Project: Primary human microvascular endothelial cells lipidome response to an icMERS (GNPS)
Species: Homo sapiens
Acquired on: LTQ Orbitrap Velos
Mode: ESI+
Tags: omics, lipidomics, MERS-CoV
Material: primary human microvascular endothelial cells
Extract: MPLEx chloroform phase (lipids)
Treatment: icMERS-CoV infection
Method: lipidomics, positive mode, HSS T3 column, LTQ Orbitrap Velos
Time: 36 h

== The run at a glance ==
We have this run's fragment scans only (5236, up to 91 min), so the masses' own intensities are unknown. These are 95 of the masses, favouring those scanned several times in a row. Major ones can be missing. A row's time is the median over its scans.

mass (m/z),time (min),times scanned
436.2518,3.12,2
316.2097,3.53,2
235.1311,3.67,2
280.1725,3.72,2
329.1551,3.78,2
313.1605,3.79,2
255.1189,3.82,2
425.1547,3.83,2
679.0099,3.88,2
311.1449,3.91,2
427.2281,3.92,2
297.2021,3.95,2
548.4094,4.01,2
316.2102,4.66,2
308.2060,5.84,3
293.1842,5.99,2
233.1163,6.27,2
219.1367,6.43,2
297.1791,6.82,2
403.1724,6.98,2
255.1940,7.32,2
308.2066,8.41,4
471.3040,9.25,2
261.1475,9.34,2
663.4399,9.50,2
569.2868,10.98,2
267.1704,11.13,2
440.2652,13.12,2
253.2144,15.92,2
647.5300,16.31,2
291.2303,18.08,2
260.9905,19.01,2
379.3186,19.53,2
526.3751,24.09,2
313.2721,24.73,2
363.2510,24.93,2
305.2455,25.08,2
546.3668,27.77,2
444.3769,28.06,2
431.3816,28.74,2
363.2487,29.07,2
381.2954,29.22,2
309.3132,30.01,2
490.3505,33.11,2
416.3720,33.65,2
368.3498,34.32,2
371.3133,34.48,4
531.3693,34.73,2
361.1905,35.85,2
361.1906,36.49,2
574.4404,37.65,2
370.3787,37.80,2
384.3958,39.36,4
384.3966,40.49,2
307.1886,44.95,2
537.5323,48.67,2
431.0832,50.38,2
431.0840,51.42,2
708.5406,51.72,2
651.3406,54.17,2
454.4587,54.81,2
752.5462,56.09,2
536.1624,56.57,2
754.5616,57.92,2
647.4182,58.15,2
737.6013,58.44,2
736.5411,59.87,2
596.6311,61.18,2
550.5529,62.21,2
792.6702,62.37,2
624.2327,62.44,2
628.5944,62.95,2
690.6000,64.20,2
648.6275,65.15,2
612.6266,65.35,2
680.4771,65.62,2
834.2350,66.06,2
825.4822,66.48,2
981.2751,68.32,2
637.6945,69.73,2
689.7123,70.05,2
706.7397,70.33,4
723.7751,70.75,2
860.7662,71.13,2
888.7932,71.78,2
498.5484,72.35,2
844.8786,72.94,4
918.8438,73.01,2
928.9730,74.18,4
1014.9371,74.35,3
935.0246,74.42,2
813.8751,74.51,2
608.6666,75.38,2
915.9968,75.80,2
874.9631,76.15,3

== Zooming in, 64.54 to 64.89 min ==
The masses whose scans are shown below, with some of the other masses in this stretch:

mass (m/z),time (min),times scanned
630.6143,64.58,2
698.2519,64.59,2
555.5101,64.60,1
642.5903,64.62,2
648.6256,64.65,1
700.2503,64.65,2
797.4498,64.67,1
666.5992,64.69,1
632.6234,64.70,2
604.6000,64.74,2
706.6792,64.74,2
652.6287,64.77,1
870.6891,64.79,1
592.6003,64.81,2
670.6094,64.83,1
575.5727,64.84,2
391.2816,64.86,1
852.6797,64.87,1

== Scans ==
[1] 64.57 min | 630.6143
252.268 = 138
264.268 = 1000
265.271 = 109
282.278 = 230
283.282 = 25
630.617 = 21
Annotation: Level 3: Cer 18:1;O2/24:1 | C42H81NO3 | [M+H-H2O]+. Double-bond positions are not determined.
Annotated peaks: 252.268: C17H34N+ | 264.268: C18H34N+ | 282.278: C18H36NO+ | 630.617: C42H80NO2+ precursor

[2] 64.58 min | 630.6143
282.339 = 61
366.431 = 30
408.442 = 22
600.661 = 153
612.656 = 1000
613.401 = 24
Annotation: Reads as inorganic or metal-containing ion. (p = 0.80)

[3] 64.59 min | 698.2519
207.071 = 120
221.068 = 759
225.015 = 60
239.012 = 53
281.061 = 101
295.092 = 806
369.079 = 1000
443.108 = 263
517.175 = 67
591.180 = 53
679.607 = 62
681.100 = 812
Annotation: Reads as siloxane background ion. A better scan would help confirm this. (p = 0.93)

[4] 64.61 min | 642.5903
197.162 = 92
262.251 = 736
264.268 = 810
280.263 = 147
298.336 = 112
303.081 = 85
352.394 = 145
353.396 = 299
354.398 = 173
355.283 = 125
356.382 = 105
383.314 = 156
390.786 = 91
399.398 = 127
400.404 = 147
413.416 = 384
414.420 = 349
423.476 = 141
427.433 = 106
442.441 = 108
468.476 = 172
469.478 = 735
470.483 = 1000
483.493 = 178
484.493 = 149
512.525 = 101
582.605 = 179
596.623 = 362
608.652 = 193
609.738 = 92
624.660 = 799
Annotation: Ion formula probably C39H78NO5+. What was isolated is the M+2 isotope of that ion.

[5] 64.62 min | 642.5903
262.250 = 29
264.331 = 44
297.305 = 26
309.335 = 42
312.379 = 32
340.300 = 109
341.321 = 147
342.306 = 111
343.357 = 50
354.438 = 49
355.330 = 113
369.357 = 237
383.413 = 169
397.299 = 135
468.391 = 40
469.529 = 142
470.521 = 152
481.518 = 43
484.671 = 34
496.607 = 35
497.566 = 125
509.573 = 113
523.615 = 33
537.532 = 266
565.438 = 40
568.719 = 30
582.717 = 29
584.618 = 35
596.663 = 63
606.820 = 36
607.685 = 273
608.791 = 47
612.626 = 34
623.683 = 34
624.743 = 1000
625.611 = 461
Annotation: Reads as inorganic or metal-containing ion. (p = 0.65)

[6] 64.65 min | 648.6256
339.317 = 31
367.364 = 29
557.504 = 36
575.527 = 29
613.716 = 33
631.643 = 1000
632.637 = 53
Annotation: Ion formula probably C42H82NO3+. A better scan would help confirm this. Much of the strong signal is not assigned to this ion.

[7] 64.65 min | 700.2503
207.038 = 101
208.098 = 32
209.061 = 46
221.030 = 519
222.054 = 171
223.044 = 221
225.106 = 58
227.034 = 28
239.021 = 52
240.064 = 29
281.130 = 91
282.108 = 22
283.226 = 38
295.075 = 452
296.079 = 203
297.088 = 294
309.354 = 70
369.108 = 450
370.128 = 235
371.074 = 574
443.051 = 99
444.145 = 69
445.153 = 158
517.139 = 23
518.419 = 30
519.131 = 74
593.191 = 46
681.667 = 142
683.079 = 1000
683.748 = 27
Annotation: Reads as siloxane background ion. A better scan would help confirm this. (p = 0.93)

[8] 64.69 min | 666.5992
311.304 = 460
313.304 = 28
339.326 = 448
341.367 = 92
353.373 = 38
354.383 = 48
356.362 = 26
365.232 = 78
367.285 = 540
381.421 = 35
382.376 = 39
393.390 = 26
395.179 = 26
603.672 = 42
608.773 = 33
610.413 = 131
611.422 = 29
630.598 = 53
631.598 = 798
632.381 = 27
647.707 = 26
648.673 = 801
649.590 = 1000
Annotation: Ion formula probably C41H80NO5+. A better scan would help confirm this. Much of the strong signal is not assigned to this ion.

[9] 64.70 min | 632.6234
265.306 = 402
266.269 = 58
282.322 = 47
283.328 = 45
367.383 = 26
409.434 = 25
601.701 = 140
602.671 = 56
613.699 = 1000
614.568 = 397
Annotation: Ion formula probably C42H80NO2+. What was isolated is the M+2 isotope of that ion.

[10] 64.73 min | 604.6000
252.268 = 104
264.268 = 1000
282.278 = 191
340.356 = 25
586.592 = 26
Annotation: The fragments point to ceramide: Cer 18:1;O2/22:0, C40H79NO3, [M+H-H2O]+.
Annotated peaks: 252.268: C17H34N+ | 264.268: C18H34N+ | 282.278: C18H36NO+

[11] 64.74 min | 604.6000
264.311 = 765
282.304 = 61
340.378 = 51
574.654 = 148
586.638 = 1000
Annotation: Ion formula C40H78NO2+; adduct and structure open. A better scan would help confirm this. Much of the strong signal is not assigned to this ion.

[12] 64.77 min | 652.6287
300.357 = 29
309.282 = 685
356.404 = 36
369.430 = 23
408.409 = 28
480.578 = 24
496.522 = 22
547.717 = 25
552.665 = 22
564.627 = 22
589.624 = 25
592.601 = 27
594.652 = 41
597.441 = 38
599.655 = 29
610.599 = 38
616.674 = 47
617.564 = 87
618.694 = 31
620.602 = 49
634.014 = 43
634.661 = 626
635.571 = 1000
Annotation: Reads as inorganic or metal-containing ion. (p = 0.65)

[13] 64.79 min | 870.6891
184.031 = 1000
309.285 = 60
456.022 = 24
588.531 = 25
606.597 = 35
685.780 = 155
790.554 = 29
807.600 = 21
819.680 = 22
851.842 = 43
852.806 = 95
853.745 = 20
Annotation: Ion formula probably C50H97NO8P+. (p = 0.62)

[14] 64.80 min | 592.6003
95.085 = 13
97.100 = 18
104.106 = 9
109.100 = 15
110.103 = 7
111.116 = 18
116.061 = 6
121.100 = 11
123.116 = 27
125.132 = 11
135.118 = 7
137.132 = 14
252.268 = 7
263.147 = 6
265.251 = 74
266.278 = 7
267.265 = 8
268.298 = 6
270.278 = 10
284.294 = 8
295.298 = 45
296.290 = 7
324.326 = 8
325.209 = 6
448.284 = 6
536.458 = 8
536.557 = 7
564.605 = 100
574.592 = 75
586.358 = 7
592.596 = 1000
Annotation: Ion formula C39H78NO2+; adduct and structure open. (p = 0.98).
Annotated peaks: 95.085: C7H11+ | 97.100: C7H13+ | 104.106: C5H14NO+ | 109.100: C8H13+ | 111.116: C8H15+ | 121.100: C9H13+ | 123.116: C9H15+ | 125.132: C9H17+ | 137.132: C10H17+ | 252.268: C17H34N+ | 265.251: C18H33O+ | 268.298: C18H38N+ | 270.278: C17H36NO+ | 284.294: C18H38NO+ | 295.298: C20H39O+ | 324.326: C21H42NO+ | 564.605: C38H78NO+ (loss of CO) | 574.592: C39H76NO+ (loss of H2O) | 592.596: C39H78NO2+ precursor

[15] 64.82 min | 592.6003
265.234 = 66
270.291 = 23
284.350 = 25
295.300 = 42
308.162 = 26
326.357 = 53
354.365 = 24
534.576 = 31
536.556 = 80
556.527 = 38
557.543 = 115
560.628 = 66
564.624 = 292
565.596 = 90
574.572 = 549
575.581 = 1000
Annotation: Ion formula C39H78NO2+; adduct and structure open. A better scan would help confirm this.

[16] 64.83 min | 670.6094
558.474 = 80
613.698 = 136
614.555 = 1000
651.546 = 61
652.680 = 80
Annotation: Reads as inorganic or metal-containing ion. (p = 0.65)

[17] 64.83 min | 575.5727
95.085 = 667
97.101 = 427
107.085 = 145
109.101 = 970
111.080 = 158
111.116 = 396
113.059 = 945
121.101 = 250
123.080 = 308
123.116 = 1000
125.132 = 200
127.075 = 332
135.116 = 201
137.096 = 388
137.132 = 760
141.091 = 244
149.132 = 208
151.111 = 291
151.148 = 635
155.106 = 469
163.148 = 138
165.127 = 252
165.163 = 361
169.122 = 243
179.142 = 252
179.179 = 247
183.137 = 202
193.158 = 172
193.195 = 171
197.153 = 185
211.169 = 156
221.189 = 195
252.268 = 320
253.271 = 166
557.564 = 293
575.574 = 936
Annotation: Ion formula probably C39H75O2+. (p = 0.56).
Annotated peaks: 95.085: C7H11+ | 97.101: C7H13+ | 107.085: C8H11+ | 109.101: C8H13+ | 111.080: C7H11O+ | 111.116: C8H15+ | 113.059: C6H9O2+ | 121.101: C9H13+ | 123.080: C8H11O+ | 123.116: C9H15+ | 125.132: C9H17+ | 127.075: C7H11O2+ | 135.116: C10H15+ | 137.096: C9H13O+ | 137.132: C10H17+ | 141.091: C8H13O2+ | 149.132: C11H17+ | 151.111: C10H15O+ | 151.148: C11H19+ | 155.106: C9H15O2+ | 163.148: C12H19+ | 165.127: C11H17O+ | 165.163: C12H21+ | 169.122: C10H17O2+ | 179.142: C12H19O+ | 179.179: C13H23+ | 183.137: C11H19O2+ | 193.158: C13H21O+ | 193.195: C14H25+ | 197.153: C12H21O2+ | 211.169: C13H23O2+ | 221.189: C15H25O+ | 557.564: C39H73O+ (loss of H2O) | 575.574: C39H75O2+ precursor

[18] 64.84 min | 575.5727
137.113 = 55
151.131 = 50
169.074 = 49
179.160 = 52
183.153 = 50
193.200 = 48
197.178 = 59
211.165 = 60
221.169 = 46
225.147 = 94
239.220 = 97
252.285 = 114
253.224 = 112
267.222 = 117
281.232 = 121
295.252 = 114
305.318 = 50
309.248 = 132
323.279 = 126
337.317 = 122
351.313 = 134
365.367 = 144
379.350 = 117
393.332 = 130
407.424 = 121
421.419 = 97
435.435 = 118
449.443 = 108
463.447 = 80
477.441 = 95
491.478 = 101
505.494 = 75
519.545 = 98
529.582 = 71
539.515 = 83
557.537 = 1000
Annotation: Ion formula probably C39H75O2+. Another ion of the same compound would help confirm this. Much of the strong signal is not assigned to this ion.

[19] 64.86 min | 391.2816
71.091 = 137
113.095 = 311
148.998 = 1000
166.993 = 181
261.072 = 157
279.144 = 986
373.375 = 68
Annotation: Ion formula probably C24H39O4+. A better scan would help confirm this. Much of the strong signal is not assigned to this ion.

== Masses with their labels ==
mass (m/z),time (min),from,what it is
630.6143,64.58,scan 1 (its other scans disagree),"Cer 18:1;O2/24:1, C42H81NO3 [M+H-H2O]+"
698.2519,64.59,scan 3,probably a siloxane background ion
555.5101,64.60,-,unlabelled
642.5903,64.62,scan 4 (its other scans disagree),perhaps an isotope peak of C39H78NO5+
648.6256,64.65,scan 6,tentatively C42H82NO3+ (the spectrum may be mixed)
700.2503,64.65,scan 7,probably a siloxane background ion
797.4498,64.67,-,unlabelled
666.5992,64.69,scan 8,tentatively C41H80NO5+ (the spectrum may be mixed)
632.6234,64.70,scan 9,perhaps an isotope peak of C42H80NO2+
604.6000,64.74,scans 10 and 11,"Cer 18:1;O2/22:0, C40H79NO3 [M+H-H2O]+"
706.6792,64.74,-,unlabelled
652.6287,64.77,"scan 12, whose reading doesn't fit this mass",unlabelled
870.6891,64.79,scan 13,tentatively C50H97NO8P+
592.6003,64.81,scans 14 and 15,C39H78NO2+
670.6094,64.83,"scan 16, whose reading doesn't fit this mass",unlabelled
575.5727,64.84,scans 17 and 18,tentatively C39H75O2+
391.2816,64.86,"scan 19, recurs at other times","tentatively C24H39O4+ (the spectrum may be mixed) (perhaps background, or a peak's tail)"
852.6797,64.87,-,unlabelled